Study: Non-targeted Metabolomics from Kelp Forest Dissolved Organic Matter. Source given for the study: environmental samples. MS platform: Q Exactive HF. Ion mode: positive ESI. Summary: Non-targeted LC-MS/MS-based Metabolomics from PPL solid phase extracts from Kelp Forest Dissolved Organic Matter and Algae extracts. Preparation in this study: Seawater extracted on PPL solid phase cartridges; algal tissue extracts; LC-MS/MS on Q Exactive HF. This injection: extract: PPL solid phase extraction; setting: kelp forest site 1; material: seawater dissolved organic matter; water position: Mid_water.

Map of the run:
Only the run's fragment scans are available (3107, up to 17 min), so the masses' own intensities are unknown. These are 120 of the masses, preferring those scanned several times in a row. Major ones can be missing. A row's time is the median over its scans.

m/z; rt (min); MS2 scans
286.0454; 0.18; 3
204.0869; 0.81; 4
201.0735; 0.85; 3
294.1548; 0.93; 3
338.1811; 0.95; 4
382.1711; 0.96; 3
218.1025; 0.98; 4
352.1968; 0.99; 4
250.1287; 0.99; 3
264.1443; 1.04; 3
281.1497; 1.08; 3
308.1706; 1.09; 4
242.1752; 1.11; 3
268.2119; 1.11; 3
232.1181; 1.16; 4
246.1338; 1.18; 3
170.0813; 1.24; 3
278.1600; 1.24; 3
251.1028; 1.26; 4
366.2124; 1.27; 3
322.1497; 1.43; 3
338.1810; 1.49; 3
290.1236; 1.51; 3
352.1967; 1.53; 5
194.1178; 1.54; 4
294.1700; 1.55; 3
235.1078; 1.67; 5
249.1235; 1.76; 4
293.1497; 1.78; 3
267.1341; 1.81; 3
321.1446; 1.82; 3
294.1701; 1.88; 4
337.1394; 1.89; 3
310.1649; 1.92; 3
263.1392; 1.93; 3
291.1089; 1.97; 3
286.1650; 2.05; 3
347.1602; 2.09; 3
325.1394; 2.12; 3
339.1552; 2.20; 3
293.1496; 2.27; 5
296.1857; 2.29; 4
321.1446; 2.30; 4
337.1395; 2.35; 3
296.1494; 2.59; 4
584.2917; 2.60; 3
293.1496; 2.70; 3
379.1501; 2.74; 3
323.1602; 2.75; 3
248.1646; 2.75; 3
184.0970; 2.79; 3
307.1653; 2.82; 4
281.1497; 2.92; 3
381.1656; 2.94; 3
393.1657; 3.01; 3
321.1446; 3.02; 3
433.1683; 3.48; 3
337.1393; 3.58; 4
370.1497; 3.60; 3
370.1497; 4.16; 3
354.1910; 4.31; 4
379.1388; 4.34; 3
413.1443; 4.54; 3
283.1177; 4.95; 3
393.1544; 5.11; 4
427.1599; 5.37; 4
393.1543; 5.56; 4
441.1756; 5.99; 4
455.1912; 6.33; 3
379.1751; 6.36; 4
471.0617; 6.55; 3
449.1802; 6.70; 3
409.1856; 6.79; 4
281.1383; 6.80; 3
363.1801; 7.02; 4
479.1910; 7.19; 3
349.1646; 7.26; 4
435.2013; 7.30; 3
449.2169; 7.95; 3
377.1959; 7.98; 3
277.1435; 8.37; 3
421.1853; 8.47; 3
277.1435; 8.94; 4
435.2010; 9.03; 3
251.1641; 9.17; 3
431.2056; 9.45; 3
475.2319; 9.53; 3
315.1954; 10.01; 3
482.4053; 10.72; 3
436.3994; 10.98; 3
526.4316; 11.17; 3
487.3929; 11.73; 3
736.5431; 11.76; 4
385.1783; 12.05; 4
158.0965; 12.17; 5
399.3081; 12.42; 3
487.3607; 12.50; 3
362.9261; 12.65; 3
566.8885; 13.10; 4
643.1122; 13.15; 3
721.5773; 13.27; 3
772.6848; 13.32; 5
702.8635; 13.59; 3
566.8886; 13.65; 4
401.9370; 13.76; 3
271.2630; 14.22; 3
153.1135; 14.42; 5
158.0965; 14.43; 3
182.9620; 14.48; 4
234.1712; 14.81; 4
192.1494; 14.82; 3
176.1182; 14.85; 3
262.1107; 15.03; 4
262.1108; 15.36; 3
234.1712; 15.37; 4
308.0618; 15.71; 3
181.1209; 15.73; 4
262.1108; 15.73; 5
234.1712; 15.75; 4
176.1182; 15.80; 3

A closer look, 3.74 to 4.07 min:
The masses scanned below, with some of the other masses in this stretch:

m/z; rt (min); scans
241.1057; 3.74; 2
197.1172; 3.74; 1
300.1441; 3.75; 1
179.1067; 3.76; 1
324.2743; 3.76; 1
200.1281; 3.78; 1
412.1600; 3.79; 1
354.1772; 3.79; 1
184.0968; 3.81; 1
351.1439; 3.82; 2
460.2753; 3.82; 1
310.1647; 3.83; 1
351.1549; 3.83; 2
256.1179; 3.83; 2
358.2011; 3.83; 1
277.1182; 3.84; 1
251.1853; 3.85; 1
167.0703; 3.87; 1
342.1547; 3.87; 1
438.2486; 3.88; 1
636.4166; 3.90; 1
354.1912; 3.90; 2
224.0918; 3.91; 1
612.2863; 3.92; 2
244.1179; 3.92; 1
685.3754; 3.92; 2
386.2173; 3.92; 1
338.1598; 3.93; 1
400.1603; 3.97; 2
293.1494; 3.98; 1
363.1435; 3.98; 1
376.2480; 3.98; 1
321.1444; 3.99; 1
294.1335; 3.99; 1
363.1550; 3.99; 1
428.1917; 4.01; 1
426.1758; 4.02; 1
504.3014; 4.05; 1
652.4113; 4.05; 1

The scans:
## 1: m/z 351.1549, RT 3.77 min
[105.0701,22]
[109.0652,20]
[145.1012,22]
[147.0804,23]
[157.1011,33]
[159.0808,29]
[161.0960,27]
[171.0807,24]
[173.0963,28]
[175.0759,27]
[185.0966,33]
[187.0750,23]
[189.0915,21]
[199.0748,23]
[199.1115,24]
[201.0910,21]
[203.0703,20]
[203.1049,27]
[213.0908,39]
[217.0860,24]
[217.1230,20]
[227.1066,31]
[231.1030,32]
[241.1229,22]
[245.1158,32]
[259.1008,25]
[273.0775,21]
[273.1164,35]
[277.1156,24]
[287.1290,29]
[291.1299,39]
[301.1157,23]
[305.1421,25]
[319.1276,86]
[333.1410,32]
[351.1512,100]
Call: Low-mass fragments fit 161.0960 C11H13O+, 157.1011 C12H13+, 147.0804 C10H11O+, 145.1012 C11H13+, 109.0652 C7H9O+, 105.0701 C8H9+.

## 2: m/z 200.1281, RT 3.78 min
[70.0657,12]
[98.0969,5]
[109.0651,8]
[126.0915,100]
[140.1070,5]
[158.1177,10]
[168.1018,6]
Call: Likely formula C10H17NO3 ([M+H]+, ion C10H18NO3+).
Annotated peaks:
  70.0657 C4H8N+
  98.0969 C6H12N+
  109.0651 C7H9O+ (C3H9NO2 lost)
  126.0915 C7H12NO+ (C3H6O2 lost)
  140.1070 C8H14NO+ (C2H4O2 lost)
  158.1177 C8H16NO2+ (C2H2O lost)
  168.1018 C9H14NO2+ (CH4O lost)

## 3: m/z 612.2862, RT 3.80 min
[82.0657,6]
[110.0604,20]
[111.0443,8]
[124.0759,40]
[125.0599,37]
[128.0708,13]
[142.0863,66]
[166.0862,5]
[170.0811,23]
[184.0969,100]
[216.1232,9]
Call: Best ion formula, uncertain: C26H46NO15+.
Annotated peaks:
  82.0657 C5H8N+
  110.0604 C6H8NO+
  111.0443 C6H7O2+
  124.0759 C7H10NO+
  125.0599 C7H9O2+
  128.0708 C6H10NO2+
  142.0863 C7H12NO2+
  166.0862 C9H12NO2+
  170.0811 C8H12NO3+
  184.0969 C9H14NO3+
  216.1232 C10H18NO4+

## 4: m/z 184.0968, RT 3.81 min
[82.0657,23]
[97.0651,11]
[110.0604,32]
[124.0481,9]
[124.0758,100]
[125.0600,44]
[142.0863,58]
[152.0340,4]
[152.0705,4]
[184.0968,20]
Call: Ion formula C9H14NO3+; adduct and structure open.
Annotated peaks:
  82.0657 C5H8N+
  97.0651 C6H9O+ (C3H5NO2 lost)
  110.0604 C6H8NO+ (C3H6O2 lost)
  124.0758 C7H10NO+ (C2H4O2 lost)
  125.0600 C7H9O2+ (C2H5NO lost)
  142.0863 C7H12NO2+ (C2H2O lost)
  152.0705 C8H10NO2+ (CH4O lost)
  184.0968 C9H14NO3+ (precursor)

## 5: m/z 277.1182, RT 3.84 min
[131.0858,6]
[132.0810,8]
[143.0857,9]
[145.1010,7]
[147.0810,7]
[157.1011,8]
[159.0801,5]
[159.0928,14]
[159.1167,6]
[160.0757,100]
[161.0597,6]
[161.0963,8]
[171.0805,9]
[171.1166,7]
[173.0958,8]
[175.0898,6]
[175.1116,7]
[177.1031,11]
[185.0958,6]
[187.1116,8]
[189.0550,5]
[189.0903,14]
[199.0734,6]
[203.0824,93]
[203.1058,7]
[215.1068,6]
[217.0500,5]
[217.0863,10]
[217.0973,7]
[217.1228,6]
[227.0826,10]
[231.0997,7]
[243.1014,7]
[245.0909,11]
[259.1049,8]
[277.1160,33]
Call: Ion formula C14H17N2O4+; adduct and structure open.
Annotated peaks:
  131.0858 C10H11+
  132.0810 C9H10N+
  143.0857 C11H11+
  145.1010 C11H13+
  147.0810 C10H11O+
  157.1011 C12H13+
  159.0801 C11H11O+
  159.0928 C10H11N2+
  159.1167 C12H15+
  160.0757 C10H10NO+
  161.0597 C10H9O2+
  161.0963 C11H13O+
  171.0805 C12H11O+
  171.1166 C13H15+
  173.0958 C12H13O+
  175.1116 C12H15O+
  177.1031 C10H13N2O+
  185.0958 C13H13O+ (CH4N2O3 lost)
  187.1116 C13H15O+ (CH2N2O3 lost)
  189.0550 C11H9O3+ (C3H8N2O lost)
  203.0824 C11H11N2O2+ (C3H6O2 lost)
  217.0500 C12H9O4+ (C2H8N2 lost)
  217.0863 C13H13O3+ (CH4N2O lost)
  217.0973 C12H13N2O2+ (C2H4O2 lost)
  227.0826 C13H11N2O2+
  277.1160 C14H17N2O4+ (precursor)

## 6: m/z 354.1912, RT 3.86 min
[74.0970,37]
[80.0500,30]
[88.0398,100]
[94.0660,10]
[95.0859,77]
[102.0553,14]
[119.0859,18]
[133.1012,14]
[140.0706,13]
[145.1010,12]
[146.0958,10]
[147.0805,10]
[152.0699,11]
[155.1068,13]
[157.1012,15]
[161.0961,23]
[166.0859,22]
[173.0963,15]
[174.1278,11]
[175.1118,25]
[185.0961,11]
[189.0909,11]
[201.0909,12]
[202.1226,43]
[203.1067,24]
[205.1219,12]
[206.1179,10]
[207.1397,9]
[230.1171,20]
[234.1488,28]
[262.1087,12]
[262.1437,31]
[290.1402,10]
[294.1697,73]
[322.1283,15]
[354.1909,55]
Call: Likely formula C18H27NO6 ([M+H]+, ion C18H28NO6+).
Annotated peaks:
  74.0970 C4H12N+
  80.0500 C5H6N+
  88.0398 C3H6NO2+
  94.0660 C6H8N+
  95.0859 C7H11+
  102.0553 C4H8NO2+
  119.0859 C9H11+
  133.1012 C10H13+
  140.0706 C7H10NO2+
  145.1010 C11H13+
  146.0958 C10H12N+
  147.0805 C10H11O+
  152.0699 C8H10NO2+
  155.1068 C9H15O2+
  157.1012 C12H13+
  161.0961 C11H13O+
  166.0859 C9H12NO2+
  173.0963 C12H13O+
  174.1278 C12H16N+
  175.1118 C12H15O+
  185.0961 C13H13O+
  189.0909 C12H13O2+
  202.1226 C13H16NO+
  203.1067 C13H15O2+
  205.1219 C13H17O2+
  206.1179 C12H16NO2+
  234.1488 C14H20NO2+
  262.1437 C15H20NO3+ (C3H8O3 lost)
  294.1697 C16H24NO4+ (C2H4O2 lost)
  354.1909 C18H28NO6+ (precursor)
Candidates for C18H27NO6 [M+H]+, with the chance of each:
  0.14 COC(=O)CC1C(C(C)=CC=CC(C)C(=O)OC)CNC1C(=O)OC (in silico)
  0.86 not listed

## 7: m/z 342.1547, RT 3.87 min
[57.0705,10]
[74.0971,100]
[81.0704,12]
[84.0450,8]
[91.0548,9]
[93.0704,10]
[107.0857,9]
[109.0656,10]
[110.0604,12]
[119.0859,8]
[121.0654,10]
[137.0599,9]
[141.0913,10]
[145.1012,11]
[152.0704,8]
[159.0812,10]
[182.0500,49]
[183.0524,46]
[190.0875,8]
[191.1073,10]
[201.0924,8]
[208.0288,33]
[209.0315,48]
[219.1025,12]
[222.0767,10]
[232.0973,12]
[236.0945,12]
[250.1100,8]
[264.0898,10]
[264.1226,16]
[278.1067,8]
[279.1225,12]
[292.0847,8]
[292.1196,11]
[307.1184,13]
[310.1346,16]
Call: Best ion formula, uncertain: C16H24NO7+.
Annotated peaks:
  57.0705 C4H9+
  74.0971 C4H12N+
  81.0704 C6H9+
  84.0450 C4H6NO+
  91.0548 C7H7+
  93.0704 C7H9+
  107.0857 C8H11+
  109.0656 C7H9O+
  110.0604 C6H8NO+
  119.0859 C9H11+
  121.0654 C8H9O+
  137.0599 C8H9O2+
  141.0913 C8H13O2+
  145.1012 C11H13+
  152.0704 C8H10NO2+
  159.0812 C11H11O+
  183.0524 C8H9NO4+•
  190.0875 C11H12NO2+
  191.1073 C12H15O2+
  209.0315 C9H7NO5+•
  219.1025 C13H15O3+
  222.0767 C11H12NO4+
  232.0973 C13H14NO3+
  264.1226 C14H18NO4+ (C2H6O3 lost)
  279.1225 C15H19O5+ (CH5NO2 lost)
  307.1184 C16H19O6+ (H2O + NH3 lost)

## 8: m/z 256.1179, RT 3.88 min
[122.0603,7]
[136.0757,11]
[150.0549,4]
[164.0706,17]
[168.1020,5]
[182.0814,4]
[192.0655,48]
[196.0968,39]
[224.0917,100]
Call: Ion formula C12H18NO5+; adduct and structure open.
Annotated peaks:
  122.0603 C7H8NO+
  136.0757 C8H10NO+
  150.0549 C8H8NO2+
  164.0706 C9H10NO2+ (C3H8O3 lost)
  168.1020 C9H14NO2+ (C3H4O3 lost)
  182.0814 C9H12NO3+ (C3H6O2 lost)
  192.0655 C10H10NO3+
  196.0968 C10H14NO3+ (C2H4O2 lost)
  224.0917 C11H14NO4+ (CH4O lost)

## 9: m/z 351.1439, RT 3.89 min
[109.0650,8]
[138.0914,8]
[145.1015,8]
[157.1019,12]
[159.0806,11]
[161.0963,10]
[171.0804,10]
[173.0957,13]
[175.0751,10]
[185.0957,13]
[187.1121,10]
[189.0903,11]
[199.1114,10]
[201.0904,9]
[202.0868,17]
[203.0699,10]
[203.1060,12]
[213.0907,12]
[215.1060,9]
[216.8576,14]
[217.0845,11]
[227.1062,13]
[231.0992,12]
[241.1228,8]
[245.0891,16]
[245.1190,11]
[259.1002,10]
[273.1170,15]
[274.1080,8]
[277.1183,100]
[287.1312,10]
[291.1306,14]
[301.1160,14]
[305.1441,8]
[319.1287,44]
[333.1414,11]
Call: Likely formula C18H22O7 ([M+H]+, ion C18H23O7+). Some main peaks are unassigned, so the spectrum may be mixed.

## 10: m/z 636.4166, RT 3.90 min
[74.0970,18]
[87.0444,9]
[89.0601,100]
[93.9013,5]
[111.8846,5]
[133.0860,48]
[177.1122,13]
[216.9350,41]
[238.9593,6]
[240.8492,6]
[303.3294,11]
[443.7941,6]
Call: Likely formula C28H58O14 ([M+NH4]+, ion C28H62NO14+). Likely class: Organooxygen compounds.
Annotated peaks:
  87.0444 C4H7O2+
  89.0601 C4H9O2+
  133.0860 C6H13O3+
  177.1122 C8H17O4+
Candidates for C28H58O14 [M+NH4]+, with the chance of each:
  0.19 CCOCCOCCOCCOCCOCCOCCOCCOCCOCCOCCOCCOCCOCCO
  0.13 OCCOCCOCCOCCOCCOCCOCCCCOCCOCCOCCOCCOCCOCCO (in silico)
  0.68 not listed

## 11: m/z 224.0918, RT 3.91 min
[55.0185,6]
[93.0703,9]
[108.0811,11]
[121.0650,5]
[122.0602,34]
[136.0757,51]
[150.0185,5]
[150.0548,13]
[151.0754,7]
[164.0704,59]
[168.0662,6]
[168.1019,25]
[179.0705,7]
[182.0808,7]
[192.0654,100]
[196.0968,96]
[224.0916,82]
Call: Ion formula C11H14NO4+; adduct and structure open.
Annotated peaks:
  55.0185 C3H3O+
  93.0703 C7H9+
  108.0811 C7H10N+
  121.0650 C8H9O+
  122.0602 C7H8NO+
  136.0757 C8H10NO+ (C3H4O3 lost)
  150.0185 C7H4NO3+ (C4H10O lost)
  150.0548 C8H8NO2+ (C3H6O2 lost)
  151.0754 C9H11O2+ (C2H3NO2 lost)
  164.0704 C9H10NO2+ (C2H4O2 lost)
  168.0662 C8H10NO3+ (C3H4O lost)
  168.1019 C9H14NO2+ (C2O2 lost)
  179.0705 C10H11O3+ (CH3NO lost)
  182.0808 C9H12NO3+ (C2H2O lost)
  192.0654 C10H10NO3+ (CH4O lost)
  196.0968 C10H14NO3+ (CO lost)
  224.0916 C11H14NO4+ (precursor)

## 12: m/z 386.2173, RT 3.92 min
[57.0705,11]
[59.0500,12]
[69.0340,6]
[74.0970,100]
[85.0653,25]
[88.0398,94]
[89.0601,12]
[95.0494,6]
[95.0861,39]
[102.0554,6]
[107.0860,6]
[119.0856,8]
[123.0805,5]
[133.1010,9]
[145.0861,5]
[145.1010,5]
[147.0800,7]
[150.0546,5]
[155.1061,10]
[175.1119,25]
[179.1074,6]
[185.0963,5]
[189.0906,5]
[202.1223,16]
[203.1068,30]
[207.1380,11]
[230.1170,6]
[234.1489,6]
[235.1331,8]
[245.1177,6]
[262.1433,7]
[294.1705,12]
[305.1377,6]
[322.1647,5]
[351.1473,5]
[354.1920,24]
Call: Likely formula C19H31NO7 ([M+H]+, ion C19H32NO7+).
Annotated peaks:
  57.0705 C4H9+
  59.0500 C3H7O+
  69.0340 C4H5O+
  74.0970 C4H12N+
  85.0653 C5H9O+
  88.0398 C3H6NO2+
  89.0601 C4H9O2+
  95.0494 C6H7O+
  95.0861 C7H11+
  102.0554 C4H8NO2+
  107.0860 C8H11+
  119.0856 C9H11+
  123.0805 C8H11O+
  133.1010 C10H13+
  145.0861 C7H13O3+
  145.1010 C11H13+
  147.0800 C10H11O+
  150.0546 C8H8NO2+
  155.1061 C9H15O2+
  175.1119 C12H15O+
  179.1074 C11H15O2+
  185.0963 C13H13O+
  189.0906 C12H13O2+
  202.1223 C13H16NO+
  203.1068 C13H15O2+
  207.1380 C13H19O2+
  234.1489 C14H20NO2+
  235.1331 C14H19O3+
  294.1705 C16H24NO4+ (C3H8O3 lost)
  322.1647 C17H24NO5+
  354.1920 C18H28NO6+ (CH4O lost)

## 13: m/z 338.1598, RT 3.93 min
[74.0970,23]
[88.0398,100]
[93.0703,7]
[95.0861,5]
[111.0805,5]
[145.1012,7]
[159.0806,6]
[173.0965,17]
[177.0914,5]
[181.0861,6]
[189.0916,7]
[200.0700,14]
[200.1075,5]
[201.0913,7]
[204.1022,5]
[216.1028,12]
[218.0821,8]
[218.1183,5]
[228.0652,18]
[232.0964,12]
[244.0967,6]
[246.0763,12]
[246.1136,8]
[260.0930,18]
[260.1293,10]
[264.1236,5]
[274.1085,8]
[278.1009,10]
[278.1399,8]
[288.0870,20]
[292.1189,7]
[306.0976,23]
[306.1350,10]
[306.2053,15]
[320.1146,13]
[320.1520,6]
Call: Ion formula C17H24NO6+; adduct and structure open.
Annotated peaks:
  74.0970 C4H12N+
  88.0398 C3H6NO2+
  93.0703 C7H9+
  95.0861 C7H11+
  111.0805 C7H11O+
  145.1012 C11H13+
  159.0806 C11H11O+
  173.0965 C12H13O+
  177.0914 C11H13O2+
  181.0861 C10H13O3+
  189.0916 C12H13O2+
  200.1075 C13H14NO+
  201.0913 C13H13O2+
  204.1022 C12H14NO2+
  216.1028 C13H14NO2+
  218.0821 C12H12NO3+
  218.1183 C13H16NO2+
  232.0964 C13H14NO3+
  244.0967 C14H14NO3+
  246.1136 C14H16NO3+ (C3H8O3 lost)
  260.0930 C14H14NO4+
  260.1293 C15H18NO3+ (C2H6O3 lost)
  264.1236 C14H18NO4+ (C3H6O2 lost)
  274.1085 C15H16NO4+
  278.1399 C15H20NO4+ (C2H4O2 lost)
  292.1189 C15H18NO5+ (C2H6O lost)
  306.1350 C16H20NO5+ (CH4O lost)

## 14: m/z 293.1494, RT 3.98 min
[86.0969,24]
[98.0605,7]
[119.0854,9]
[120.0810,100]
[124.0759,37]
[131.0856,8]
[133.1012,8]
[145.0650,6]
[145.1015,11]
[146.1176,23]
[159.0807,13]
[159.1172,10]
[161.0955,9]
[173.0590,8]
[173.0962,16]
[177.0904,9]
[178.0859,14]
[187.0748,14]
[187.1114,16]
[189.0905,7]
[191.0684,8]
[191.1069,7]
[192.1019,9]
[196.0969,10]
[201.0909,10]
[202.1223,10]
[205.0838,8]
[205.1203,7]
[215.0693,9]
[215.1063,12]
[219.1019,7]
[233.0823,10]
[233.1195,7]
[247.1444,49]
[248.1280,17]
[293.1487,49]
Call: Best ion formula, uncertain: C15H21N2O4+.
Annotated peaks:
  86.0969 C5H12N+
  98.0605 C5H8NO+
  119.0854 C9H11+
  120.0810 C8H10N+
  124.0759 C7H10NO+
  131.0856 C10H11+
  133.1012 C10H13+
  145.0650 C10H9O+
  145.1015 C11H13+
  146.1176 C7H16NO2+
  159.0807 C11H11O+
  159.1172 C12H15+
  161.0955 C11H13O+
  173.0590 C11H9O2+
  173.0962 C12H13O+
  177.0904 C11H13O2+
  178.0859 C10H12NO2+
  187.0748 C12H11O2+
  187.1114 C13H15O+
  189.0905 C12H13O2+
  191.1069 C12H15O2+
  192.1019 C11H14NO2+
  196.0969 C10H14NO3+ (C5H7NO lost)
  201.0909 C13H13O2+ (C2H8N2O2 lost)
  202.1223 C13H16NO+ (C2H5NO3 lost)
  215.1063 C14H15O2+ (CH6N2O2 lost)
  219.1019 C13H15O3+ (C2H6N2O lost)
  247.1444 C14H19N2O2+ (CH2O2 lost)
  248.1280 C14H18NO3+ (CH3NO lost)
  293.1487 C15H21N2O4+ (precursor)

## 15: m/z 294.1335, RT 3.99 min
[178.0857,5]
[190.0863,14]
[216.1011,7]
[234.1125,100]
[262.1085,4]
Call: Ion formula C15H20NO5+; adduct and structure open.
Annotated peaks:
  178.0857 C10H12NO2+
  190.0863 C11H12NO2+
  234.1125 C13H16NO3+ (C2H4O2 lost)
  262.1085 C14H16NO4+ (CH4O lost)

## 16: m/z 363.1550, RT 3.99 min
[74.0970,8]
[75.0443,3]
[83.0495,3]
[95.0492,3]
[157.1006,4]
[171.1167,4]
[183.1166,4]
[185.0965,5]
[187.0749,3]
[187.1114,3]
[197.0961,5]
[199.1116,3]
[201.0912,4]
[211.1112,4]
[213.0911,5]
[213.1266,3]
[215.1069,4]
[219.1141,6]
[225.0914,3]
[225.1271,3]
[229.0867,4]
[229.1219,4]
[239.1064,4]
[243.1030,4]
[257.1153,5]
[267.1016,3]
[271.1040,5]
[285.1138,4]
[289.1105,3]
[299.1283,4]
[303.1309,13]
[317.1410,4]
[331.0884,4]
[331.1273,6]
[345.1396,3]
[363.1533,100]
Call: Low-mass fragments fit 171.1167 C13H15+, 95.0492 C6H7O+, 83.0495 C5H7O+, 75.0443 C3H7O2+, 74.0970 C4H12N+.

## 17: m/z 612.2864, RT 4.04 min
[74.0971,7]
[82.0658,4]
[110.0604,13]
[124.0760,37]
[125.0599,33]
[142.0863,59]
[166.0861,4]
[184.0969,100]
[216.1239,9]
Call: Formula only (level 4): ion C26H46NO15+; adduct uncertain.
Annotated peaks:
  125.0599 C7H9O2+
  166.0861 C9H12NO2+
  184.0969 C9H14NO3+
  216.1239 C10H18NO4+

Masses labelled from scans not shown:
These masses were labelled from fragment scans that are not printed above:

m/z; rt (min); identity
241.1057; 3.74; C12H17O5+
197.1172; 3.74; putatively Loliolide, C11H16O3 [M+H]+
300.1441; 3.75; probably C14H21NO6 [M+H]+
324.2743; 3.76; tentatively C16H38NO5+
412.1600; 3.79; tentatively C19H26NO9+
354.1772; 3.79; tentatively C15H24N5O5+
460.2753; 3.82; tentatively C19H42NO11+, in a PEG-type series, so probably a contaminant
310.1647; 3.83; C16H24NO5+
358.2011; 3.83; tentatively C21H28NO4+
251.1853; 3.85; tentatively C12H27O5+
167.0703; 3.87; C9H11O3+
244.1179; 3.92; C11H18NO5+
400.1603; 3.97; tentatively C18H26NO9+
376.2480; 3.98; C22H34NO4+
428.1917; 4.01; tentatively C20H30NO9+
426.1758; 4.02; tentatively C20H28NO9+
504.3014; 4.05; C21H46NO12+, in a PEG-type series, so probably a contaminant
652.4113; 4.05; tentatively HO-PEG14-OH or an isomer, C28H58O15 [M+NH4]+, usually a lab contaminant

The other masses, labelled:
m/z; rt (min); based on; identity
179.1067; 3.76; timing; probably [M+H-H2O]+ of the molecule that gives 197.1172 (putatively Loliolide)
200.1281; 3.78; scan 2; probably C10H17NO3 [M+H]+
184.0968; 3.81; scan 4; C9H14NO3+
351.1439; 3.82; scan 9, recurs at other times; probably C18H22O7 [M+H]+ (the spectrum may be mixed) (perhaps background, or a peak's tail)
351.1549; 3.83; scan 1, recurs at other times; unlabelled (perhaps background, or a peak's tail)
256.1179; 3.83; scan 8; C12H18NO5+
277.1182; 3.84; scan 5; C14H17N2O4+
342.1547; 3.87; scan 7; tentatively C16H24NO7+
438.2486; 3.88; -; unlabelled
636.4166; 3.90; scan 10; probably C28H58O14 [M+NH4]+
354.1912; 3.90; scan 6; probably C18H27NO6 [M+H]+
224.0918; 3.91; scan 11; C11H14NO4+
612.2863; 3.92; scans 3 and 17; tentatively C26H46NO15+
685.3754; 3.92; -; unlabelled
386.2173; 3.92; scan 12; probably C19H31NO7 [M+H]+
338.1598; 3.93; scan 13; C17H24NO6+
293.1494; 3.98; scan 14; tentatively C15H21N2O4+
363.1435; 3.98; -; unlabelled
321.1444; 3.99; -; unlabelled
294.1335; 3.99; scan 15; C15H20NO5+
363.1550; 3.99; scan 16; unlabelled

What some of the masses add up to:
- At 3.74 min, 2 masses probably come from one molecule, putatively Loliolide (C11H16O3): 197.1172 [M+H]+ and 179.1067 [M+H-H2O]+.